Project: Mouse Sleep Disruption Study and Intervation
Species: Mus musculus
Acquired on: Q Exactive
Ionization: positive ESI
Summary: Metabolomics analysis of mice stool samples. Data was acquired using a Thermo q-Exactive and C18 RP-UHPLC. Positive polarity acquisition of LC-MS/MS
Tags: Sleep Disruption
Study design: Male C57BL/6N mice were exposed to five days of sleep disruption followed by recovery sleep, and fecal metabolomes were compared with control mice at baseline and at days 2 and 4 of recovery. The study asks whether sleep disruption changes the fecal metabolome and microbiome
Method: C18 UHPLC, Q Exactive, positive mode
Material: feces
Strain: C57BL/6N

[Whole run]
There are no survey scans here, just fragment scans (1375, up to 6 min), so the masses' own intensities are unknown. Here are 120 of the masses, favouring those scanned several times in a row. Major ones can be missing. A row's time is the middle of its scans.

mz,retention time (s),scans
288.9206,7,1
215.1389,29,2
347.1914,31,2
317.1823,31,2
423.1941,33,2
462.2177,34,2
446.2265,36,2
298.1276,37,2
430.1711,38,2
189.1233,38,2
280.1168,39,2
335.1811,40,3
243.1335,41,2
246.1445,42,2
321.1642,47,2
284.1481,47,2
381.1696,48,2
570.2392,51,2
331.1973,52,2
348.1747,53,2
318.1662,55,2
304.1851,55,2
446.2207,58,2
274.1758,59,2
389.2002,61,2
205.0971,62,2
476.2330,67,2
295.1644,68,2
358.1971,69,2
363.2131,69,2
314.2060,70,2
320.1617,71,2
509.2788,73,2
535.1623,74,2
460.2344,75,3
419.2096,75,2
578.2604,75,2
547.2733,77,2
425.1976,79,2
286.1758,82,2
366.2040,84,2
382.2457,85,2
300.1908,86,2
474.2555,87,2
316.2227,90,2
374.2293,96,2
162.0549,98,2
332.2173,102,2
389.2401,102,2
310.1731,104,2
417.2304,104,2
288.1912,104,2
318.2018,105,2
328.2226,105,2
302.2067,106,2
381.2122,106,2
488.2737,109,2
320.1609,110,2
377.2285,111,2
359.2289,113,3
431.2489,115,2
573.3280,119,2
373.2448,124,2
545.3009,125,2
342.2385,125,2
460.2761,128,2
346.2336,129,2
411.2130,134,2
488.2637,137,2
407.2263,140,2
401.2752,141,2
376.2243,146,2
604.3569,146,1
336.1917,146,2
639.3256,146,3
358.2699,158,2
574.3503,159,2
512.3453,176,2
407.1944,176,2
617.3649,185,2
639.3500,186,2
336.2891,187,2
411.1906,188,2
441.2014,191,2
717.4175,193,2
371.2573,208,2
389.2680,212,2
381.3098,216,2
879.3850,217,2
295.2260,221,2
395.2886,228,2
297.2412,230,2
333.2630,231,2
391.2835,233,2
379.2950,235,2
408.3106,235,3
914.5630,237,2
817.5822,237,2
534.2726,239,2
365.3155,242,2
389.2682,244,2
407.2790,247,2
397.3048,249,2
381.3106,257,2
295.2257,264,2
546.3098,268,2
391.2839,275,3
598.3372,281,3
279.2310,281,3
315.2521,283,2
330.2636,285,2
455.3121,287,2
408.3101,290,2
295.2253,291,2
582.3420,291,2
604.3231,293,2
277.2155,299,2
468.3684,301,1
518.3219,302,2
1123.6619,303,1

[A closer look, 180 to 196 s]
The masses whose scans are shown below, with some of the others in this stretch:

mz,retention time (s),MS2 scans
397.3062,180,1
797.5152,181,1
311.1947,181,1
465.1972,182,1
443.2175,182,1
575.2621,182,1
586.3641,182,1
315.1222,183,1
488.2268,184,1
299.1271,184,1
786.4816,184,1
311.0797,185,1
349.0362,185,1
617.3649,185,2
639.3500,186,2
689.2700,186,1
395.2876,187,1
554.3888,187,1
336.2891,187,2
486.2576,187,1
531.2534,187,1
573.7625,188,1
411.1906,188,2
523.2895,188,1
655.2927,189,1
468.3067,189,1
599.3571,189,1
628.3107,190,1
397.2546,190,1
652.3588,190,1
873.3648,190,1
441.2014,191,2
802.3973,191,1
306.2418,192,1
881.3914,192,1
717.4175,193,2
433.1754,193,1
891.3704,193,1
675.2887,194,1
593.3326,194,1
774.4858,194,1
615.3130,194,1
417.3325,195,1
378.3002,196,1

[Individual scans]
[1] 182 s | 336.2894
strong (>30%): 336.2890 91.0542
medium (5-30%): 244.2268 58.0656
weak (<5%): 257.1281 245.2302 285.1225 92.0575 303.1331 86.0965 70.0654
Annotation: Likely formula C21H38NO2 ([M]+, ion C21H38NO2+). (p = 0.91). Likely class: Benzene and substituted derivatives.
Peak formulas, by exact mass:
  336.2890 C21H38NO2+ (precursor)
  244.2268 C14H30NO2+ (C7H8 lost)
  91.0542 C7H7+
  86.0965 C5H12N+
  70.0654 C4H8N+
  58.0656 C3H8N+
Ranked candidates for C21H38NO2 [M]+:
  C[N+](C)(CCCCCCCCCCC(O)CO)Cc1ccccc1 (in silico) (0.18)
  not listed (0.82)

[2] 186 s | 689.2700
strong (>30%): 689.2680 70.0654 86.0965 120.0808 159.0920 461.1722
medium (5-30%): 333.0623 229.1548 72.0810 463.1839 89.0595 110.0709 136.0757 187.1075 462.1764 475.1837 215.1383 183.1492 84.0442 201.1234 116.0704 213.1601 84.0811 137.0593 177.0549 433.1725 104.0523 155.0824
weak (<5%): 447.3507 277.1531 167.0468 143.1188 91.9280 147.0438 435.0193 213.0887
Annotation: Ion formula probably C35H42N2NaO11+. This ion alone may not settle the call. (p = 0.57).
Peak formulas, by exact mass:
  689.2680 C35H42N2NaO11+ (precursor)
  229.1548 C11H21N2O3+
  215.1383 C10H19N2O3+
  213.0887 C12H14NaO2+
  201.1234 C9H17N2O3+
  187.1075 C8H15N2O3+
  183.1492 C10H19N2O+
  177.0549 C10H9O3+
  167.0468 C10H8NaO+
  159.0920 C10H11N2+
  147.0438 C9H7O2+
  137.0593 C8H9O2+
  136.0757 C8H10NO+
  116.0704 C5H10NO2+
  89.0595 C4H9O2+
  86.0965 C5H12N+
  84.0811 C5H10N+
  84.0442 C4H6NO+
  72.0810 C4H10N+
  70.0654 C4H8N+

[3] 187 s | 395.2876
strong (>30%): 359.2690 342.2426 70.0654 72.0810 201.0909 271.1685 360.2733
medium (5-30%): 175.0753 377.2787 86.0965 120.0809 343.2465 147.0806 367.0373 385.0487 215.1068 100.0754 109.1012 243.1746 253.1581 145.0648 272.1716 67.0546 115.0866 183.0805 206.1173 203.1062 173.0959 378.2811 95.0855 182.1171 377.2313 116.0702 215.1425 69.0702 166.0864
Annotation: Ion formula probably C22H39N2O4+. This scan alone may not settle the call. (p = 0.67).
Peak formulas, by exact mass:
  377.2787 C22H37N2O3+ (H2O lost)
  359.2690 C22H35N2O2+ (2 H2O lost)
  342.2426 C22H32NO2+ (2 H2O + NH3 lost)
  215.1425 C15H19O+
  215.1068 C14H15O2+
  206.1173 C12H16NO2+
  203.1062 C13H15O2+
  201.0909 C13H13O2+
  183.0805 C13H11O+
  182.1171 C10H16NO2+
  175.0753 C11H11O2+
  173.0959 C12H13O+
  166.0864 C9H12NO2+
  147.0806 C10H11O+
  145.0648 C10H9O+
  116.0702 C5H10NO2+
  115.0866 C5H11N2O+
  109.1012 C8H13+
  100.0754 C5H10NO+
  95.0855 C7H11+
  86.0965 C5H12N+
  72.0810 C4H10N+
  70.0654 C4H8N+
  69.0702 C5H9+
  67.0546 C5H7+

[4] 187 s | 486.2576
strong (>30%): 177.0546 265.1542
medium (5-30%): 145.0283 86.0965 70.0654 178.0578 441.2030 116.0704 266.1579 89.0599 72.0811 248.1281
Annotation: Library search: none. No formula scored well. Fragments with one fitting formula: 116.0704 C5H10NO2+, 89.0599 C4H9O2+, 86.0965 C5H12N+, 72.0811 C4H10N+, 70.0654 C4H8N+.

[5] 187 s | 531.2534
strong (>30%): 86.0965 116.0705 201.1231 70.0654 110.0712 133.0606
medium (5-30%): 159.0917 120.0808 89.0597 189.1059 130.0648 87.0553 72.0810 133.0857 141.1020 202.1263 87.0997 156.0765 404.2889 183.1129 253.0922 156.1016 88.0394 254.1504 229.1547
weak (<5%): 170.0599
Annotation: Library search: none. No formula scored well. Fragments with one fitting formula: 159.0917 C10H11N2+, 156.0765 C6H10N3O2+, 130.0648 C9H8N+, 116.0705 C5H10NO2+, 89.0597 C4H9O2+, 88.0394 C3H6NO2+, 87.0553 C3H7N2O+, 86.0965 C5H12N+, 72.0810 C4H10N+, 70.0654 C4H8N+. Commonly read as 159.0917 (tryptophan immonium), 86.0965 (leucine or isoleucine immonium), 70.0654 (proline immonium), though other structures fit.

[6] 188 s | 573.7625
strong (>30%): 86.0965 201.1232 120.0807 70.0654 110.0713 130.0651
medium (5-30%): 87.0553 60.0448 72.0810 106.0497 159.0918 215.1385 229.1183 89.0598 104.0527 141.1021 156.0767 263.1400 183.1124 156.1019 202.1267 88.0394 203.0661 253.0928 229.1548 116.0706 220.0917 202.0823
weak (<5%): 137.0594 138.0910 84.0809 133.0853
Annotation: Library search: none. No formula scored well. Fragments with one fitting formula: 159.0918 C10H11N2+, 156.1019 C8H14NO2+, 130.0651 C9H8N+, 116.0706 C5H10NO2+, 106.0497 C3H8NO3+, 89.0598 C4H9O2+, 88.0394 C3H6NO2+, 87.0553 C3H7N2O+, 86.0965 C5H12N+, 72.0810 C4H10N+, 70.0654 C4H8N+, 60.0448 C2H6NO+. Commonly read as 159.0918 (tryptophan immonium), 130.0651 (indole methylene), 89.0598 (polyethylene glycol unit), though other structures fit.

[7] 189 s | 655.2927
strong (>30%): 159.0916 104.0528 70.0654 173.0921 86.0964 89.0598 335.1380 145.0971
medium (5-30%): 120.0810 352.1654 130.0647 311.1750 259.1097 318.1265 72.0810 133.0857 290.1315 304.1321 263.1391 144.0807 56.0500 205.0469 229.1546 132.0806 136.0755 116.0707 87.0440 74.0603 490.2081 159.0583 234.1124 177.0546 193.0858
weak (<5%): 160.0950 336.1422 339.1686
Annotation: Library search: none. No formula scored well. Fragments with one fitting formula: 159.0916 C10H11N2+, 145.0971 C6H13N2O2+, 144.0807 C10H10N+, 132.0806 C9H10N+, 130.0647 C9H8N+, 116.0707 C5H10NO2+, 89.0598 C4H9O2+, 87.0440 C4H7O2+, 86.0964 C5H12N+, 74.0603 C3H8NO+, 72.0810 C4H10N+, 70.0654 C4H8N+, 56.0500 C3H6N+. Commonly read as 159.0916 (tryptophan immonium), 130.0647 (indole methylene), 89.0598 (polyethylene glycol unit), though other structures fit.

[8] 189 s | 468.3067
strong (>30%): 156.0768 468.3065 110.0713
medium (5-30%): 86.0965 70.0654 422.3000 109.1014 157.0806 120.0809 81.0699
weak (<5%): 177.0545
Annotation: Ion formula probably C24H42N3O6+. This scan alone may not settle the call. (p = 0.60).
Peak formulas, by exact mass:
  468.3065 C24H42N3O6+ (precursor)
  422.3000 C23H40N3O4+ (CH2O2 lost)
  177.0545 C10H9O3+
  156.0768 C6H10N3O2+
  110.0713 C5H8N3+
  109.1014 C8H13+
  86.0965 C5H12N+
  81.0699 C6H9+
  70.0654 C4H8N+

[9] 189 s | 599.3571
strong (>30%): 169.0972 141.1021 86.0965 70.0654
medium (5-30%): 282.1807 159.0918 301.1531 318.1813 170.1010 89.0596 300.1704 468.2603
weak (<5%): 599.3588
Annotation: Tentatively CCC(C)C(NC(=O)C(C)NC(=O)C1CCCN1C(=O)C(N)Cc1c[nH]c2ccccc12)C(=O)NC(CC(C)C)C(=O)O or a related isomer (C31H46N6O6, [M+H]+). (p = 0.51). Likely class: Polypeptides.
Peak formulas, by exact mass:
  599.3588 C31H47N6O6+ (precursor)
  468.2603 C25H34N5O4+
  318.1813 C17H24N3O3+
  300.1704 C17H22N3O2+
  282.1807 C14H24N3O3+
  169.0972 C8H13N2O2+
  159.0918 C10H11N2+
  141.1021 C7H13N2O+
  86.0965 C5H12N+
  70.0654 C4H8N+

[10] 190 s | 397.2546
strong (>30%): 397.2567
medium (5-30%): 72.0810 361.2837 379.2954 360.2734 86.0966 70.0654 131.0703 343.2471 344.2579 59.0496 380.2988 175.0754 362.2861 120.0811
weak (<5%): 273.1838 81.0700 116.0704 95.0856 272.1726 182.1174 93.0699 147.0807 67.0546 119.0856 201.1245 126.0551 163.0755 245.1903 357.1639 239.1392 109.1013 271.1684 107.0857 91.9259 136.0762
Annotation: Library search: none. No formula scored well. Fragments with one fitting formula: 136.0762 C8H10NO+, 126.0551 C6H8NO2+, 119.0856 C9H11+, 116.0704 C5H10NO2+, 109.1013 C8H13+, 107.0857 C8H11+, 95.0856 C7H11+, 93.0699 C7H9+, 86.0966 C5H12N+, 81.0700 C6H9+, 72.0810 C4H10N+, 70.0654 C4H8N+, 67.0546 C5H7+, 59.0496 C3H7O+. Commonly read as 86.0966 (leucine or isoleucine immonium), 70.0654 (proline immonium), though other structures fit.

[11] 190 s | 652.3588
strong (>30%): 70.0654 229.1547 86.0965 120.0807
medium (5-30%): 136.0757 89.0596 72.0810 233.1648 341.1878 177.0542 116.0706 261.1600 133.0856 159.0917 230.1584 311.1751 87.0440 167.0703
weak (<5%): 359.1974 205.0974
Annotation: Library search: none. No formula scored well. Fragments with one fitting formula: 159.0917 C10H11N2+, 136.0757 C8H10NO+, 116.0706 C5H10NO2+, 89.0596 C4H9O2+, 87.0440 C4H7O2+, 86.0965 C5H12N+, 72.0810 C4H10N+, 70.0654 C4H8N+. Commonly read as 136.0757 (tyrosine immonium), 89.0596 (polyethylene glycol unit), 86.0965 (leucine or isoleucine immonium), though other structures fit.

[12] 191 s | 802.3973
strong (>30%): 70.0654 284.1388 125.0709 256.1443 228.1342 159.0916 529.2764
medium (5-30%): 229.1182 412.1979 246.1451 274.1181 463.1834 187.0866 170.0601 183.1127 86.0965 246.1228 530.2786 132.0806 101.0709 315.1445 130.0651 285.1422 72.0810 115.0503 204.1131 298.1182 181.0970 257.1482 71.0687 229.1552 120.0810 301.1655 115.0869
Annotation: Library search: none. No formula scored well. Fragments with one fitting formula: 159.0916 C10H11N2+, 132.0806 C9H10N+, 130.0651 C9H8N+, 115.0869 C5H11N2O+, 115.0503 C4H7N2O2+, 101.0709 C4H9N2O+, 86.0965 C5H12N+, 72.0810 C4H10N+, 70.0654 C4H8N+. Commonly read as 159.0916 (tryptophan immonium), 70.0654 (proline immonium), though other structures fit.

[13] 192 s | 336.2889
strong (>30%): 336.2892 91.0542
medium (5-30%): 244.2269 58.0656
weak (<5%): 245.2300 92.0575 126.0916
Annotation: Likely formula C21H38NO2 ([M]+, ion C21H38NO2+). (p = 0.89). Likely class: Benzene and substituted derivatives.
Peak formulas, by exact mass:
  336.2892 C21H38NO2+ (precursor)
  244.2269 C14H30NO2+ (C7H8 lost)
  126.0916 C7H12NO+
  91.0542 C7H7+
  58.0656 C3H8N+
Ranked candidates for C21H38NO2 [M]+:
  C[N+](C)(CCCCCCCCCCC(O)CO)Cc1ccccc1 (in silico) (0.18)
  not listed (0.82)

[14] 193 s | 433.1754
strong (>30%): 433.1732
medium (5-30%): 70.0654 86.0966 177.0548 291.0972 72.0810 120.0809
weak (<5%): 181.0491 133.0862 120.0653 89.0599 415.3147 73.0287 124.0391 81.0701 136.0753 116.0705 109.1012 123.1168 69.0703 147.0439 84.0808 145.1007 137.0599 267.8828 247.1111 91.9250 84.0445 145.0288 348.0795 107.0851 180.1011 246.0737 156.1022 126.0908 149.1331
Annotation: [M+Na]+ of C23H26N2O5; best candidate, uncertain: COc1cc(C=CC(=O)NCCCCNC(=O)C=Cc2ccc(O)cc2)ccc1O. (p = 0.60). Likely class: Cinnamic acids and derivatives. This ion alone may not settle the call.
Peak formulas, by exact mass:
  433.1732 C23H26N2NaO5+ (precursor)
  291.0972 C14H15N2O5+
  247.1111 C18H15O+
  246.0737 C11H13NNaO4+
  181.0491 C9H9O4+
  180.1011 C10H14NO2+
  177.0548 C10H9O3+
  156.1022 C8H14NO2+
  149.1331 C11H17+
  147.0439 C9H7O2+
  145.1007 C11H13+
  145.0288 C9H5O2+
  137.0599 C8H9O2+
  136.0753 C8H10NO+
  126.0908 C7H12NO+
  124.0391 C6H6NO2+
  123.1168 C9H15+
  116.0705 C5H10NO2+
  109.1012 C8H13+
  107.0851 C8H11+
  86.0966 C5H12N+
  84.0808 C5H10N+
  84.0445 C4H6NO+
  81.0701 C6H9+
  73.0287 C3H5O2+
  72.0810 C4H10N+
  70.0654 C4H8N+
  69.0703 C5H9+

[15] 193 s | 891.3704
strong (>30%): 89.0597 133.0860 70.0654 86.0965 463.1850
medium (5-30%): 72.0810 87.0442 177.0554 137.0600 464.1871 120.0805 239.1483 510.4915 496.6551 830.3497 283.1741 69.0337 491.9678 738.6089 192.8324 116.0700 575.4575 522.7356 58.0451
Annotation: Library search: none. No formula scored well. Fragments with one fitting formula: 133.0860 C6H13O3+, 116.0700 C5H10NO2+, 89.0597 C4H9O2+, 87.0442 C4H7O2+, 86.0965 C5H12N+, 72.0810 C4H10N+, 70.0654 C4H8N+, 69.0337 C4H5O+. Commonly read as 133.0860 (polyethylene glycol unit), 89.0597 (polyethylene glycol unit), 86.0965 (leucine or isoleucine immonium), though other structures fit.

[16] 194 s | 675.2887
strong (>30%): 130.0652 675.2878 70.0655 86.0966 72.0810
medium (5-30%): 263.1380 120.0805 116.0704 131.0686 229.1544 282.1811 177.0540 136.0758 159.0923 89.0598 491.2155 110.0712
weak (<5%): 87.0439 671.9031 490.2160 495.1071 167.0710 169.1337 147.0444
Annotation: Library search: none. No formula scored well. Fragments with one fitting formula: 136.0758 C8H10NO+, 130.0652 C9H8N+, 116.0704 C5H10NO2+, 89.0598 C4H9O2+, 86.0966 C5H12N+, 72.0810 C4H10N+, 70.0655 C4H8N+. Commonly read as 130.0652 (indole methylene), 86.0966 (leucine or isoleucine immonium), 70.0655 (proline immonium), though other structures fit.

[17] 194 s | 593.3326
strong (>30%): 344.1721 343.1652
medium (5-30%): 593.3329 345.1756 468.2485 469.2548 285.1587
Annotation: Likely formula C33H44N4O6 ([M+H]+, ion C33H45N4O6+). (p = 0.74). Likely class: Tetrapyrroles and derivatives.
Peak formulas, by exact mass:
  593.3329 C33H45N4O6+ (precursor)
  468.2485 C26H34N3O5+
  344.1721 C19H24N2O4+•
  343.1652 C19H23N2O4+
  285.1587 C17H21N2O2+
Ranked candidates for C33H44N4O6 [M+H]+:
  CCC1=C(C)C(Cc2[nH]c(C=C3N=C(CC4NC(=O)C(C)C4CC)C(C)=C3CCC(=O)O)c(CCC(=O)O)c2C)NC1=O (in silico) (0.16)
  not listed (0.84)

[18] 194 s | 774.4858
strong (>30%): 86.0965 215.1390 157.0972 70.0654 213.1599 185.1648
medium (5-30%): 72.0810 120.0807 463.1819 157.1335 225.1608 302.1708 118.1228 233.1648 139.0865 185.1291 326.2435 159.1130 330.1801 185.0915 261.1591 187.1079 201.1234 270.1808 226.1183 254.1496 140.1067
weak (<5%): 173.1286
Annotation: Ion formula probably C38H64N9O8+. (p = 0.56). Likely class: Carboxylic acids and derivatives.
Peak formulas, by exact mass:
  463.1819 C21H27N4O8+
  326.2435 C17H32N3O3+
  270.1808 C13H24N3O3+
  261.1591 C15H21N2O2+
  254.1496 C12H20N3O3+
  233.1648 C14H21N2O+
  226.1183 C10H16N3O3+
  225.1608 C12H21N2O2+
  215.1390 C10H19N2O3+
  213.1599 C11H21N2O2+
  201.1234 C9H17N2O3+
  187.1079 C8H15N2O3+
  185.1648 C10H21N2O+
  185.1291 C9H17N2O2+
  185.0915 C8H13N2O3+
  173.1286 C8H17N2O2+
  159.1130 C7H15N2O2+
  157.1335 C8H17N2O+
  157.0972 C7H13N2O2+
  140.1067 C8H14NO+
  139.0865 C7H11N2O+
  118.1228 C6H16NO+
  86.0965 C5H12N+
  72.0810 C4H10N+
  70.0654 C4H8N+

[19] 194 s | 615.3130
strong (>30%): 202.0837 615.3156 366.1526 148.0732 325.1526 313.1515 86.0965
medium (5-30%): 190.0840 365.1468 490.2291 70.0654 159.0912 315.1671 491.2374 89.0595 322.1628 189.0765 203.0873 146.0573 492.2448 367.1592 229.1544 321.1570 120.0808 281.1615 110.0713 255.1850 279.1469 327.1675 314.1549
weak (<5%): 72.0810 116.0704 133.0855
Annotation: Elutes with scan 17, and the two masses fit one molecule, C33H44N4O6, as [M+H]+ there and [M+Na]+ here. [M+Na]+ of C33H44N4O6; best candidate, uncertain: Urobilinogen, CCC1=C(C)C(Cc2[nH]c(Cc3[nH]c(CC4NC(=O)C(C)=C4CC)c(C)c3CCC(=O)O)c(CCC(=O)O)c2C)NC1=O. (p = 0.62). Likely class: Tetrapyrroles and derivatives.
Peak formulas, by exact mass:
  615.3156 C33H44N4NaO6+ (precursor)
  492.2448 C26H35N3NaO5+
  491.2374 C28H36NaO6+
  490.2291 C26H33N3NaO5+
  325.1526 C17H22N2NaO3+
  322.1628 C15H25NNaO5+
  279.1469 C16H20N2NaO+
  255.1850 C17H23N2+
  229.1544 C11H21N2O3+
  202.0837 C10H13NNaO2+
  190.0840 C9H13NNaO2+
  159.0912 C10H11N2+
  148.0732 C7H11NNaO+
  146.0573 C7H9NNaO+
  116.0704 C5H10NO2+
  110.0713 C5H8N3+
  86.0965 C5H12N+
  72.0810 C4H10N+
  70.0654 C4H8N+
Ranked candidates for C33H44N4O6 [M+Na]+:
  Urobilinogen, CCC1=C(C)C(Cc2[nH]c(Cc3[nH]c(CC4NC(=O)C(C)=C4CC)c(C)c3CCC(=O)O)c(CCC(=O)O)c2C)NC1=O (0.62)
  CCC1=C(C)C(Cc2[nH]c(Cc3[nH]c(CC4NC(=O)C(CC)=C4C)c(C)c3CCC(=O)O)c(CCC(=O)O)c2C)NC1=O (0.04)
  not listed (0.34)

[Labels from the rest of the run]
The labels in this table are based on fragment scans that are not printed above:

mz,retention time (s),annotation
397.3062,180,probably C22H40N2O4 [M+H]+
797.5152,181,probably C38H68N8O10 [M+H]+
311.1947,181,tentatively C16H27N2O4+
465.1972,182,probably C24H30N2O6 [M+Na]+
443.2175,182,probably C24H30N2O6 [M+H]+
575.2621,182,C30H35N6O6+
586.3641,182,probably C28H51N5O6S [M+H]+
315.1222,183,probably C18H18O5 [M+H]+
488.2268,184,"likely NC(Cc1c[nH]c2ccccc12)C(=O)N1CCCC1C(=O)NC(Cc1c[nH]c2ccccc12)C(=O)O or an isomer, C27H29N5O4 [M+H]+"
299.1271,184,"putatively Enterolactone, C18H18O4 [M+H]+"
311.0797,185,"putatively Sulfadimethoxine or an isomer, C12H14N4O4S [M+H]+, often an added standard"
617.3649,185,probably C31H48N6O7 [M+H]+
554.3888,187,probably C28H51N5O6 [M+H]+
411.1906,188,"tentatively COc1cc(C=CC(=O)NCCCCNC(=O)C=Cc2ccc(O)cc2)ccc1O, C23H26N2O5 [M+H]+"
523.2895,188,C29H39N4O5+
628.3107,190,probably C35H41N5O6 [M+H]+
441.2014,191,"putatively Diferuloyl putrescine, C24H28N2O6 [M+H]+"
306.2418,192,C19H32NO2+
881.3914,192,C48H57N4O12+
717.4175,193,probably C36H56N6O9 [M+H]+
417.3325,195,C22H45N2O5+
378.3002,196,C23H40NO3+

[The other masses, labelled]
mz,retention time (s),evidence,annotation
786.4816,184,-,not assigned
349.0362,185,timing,"probably [M+K]+ of the molecule that gives 311.0797 (putatively Sulfadimethoxine or an isomer), often an added standard"
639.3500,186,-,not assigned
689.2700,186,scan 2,tentatively C35H42N2NaO11+
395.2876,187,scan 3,tentatively C22H39N2O4+
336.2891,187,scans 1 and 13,probably C21H38NO2 [M]+
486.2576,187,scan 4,not assigned
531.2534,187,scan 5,not assigned
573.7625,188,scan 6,not assigned
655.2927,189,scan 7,not assigned
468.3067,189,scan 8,tentatively C24H42N3O6+
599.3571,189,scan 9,"tentatively CCC(C)C(NC(=O)C(C)NC(=O)C1CCCN1C(=O)C(N)Cc1c[nH]c2ccccc12)C(=O)NC(CC(C)C)C(=O)O or an isomer, C31H46N6O6 [M+H]+"
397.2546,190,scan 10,not assigned
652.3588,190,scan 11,not assigned
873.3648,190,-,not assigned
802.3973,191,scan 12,not assigned
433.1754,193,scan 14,"tentatively COc1cc(C=CC(=O)NCCCCNC(=O)C=Cc2ccc(O)cc2)ccc1O, C23H26N2O5 [M+Na]+"
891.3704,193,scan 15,not assigned
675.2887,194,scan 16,not assigned
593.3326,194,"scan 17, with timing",probably [M+H]+ of the molecule that gives 615.3130 (tentatively Urobilinogen)
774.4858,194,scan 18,tentatively C38H64N9O8+
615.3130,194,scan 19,"tentatively Urobilinogen, C33H44N4O6 [M+Na]+"

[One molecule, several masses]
- At 185 s, 2 masses probably come from one molecule, putatively Sulfadimethoxine or an isomer (C12H14N4O4S), often an added standard: 311.0797 [M+H]+ and 349.0362 [M+K]+.
- At 194 s, 2 masses probably come from one molecule, tentatively Urobilinogen (C33H44N4O6): 615.3130 [M+Na]+ and 593.3326 [M+H]+.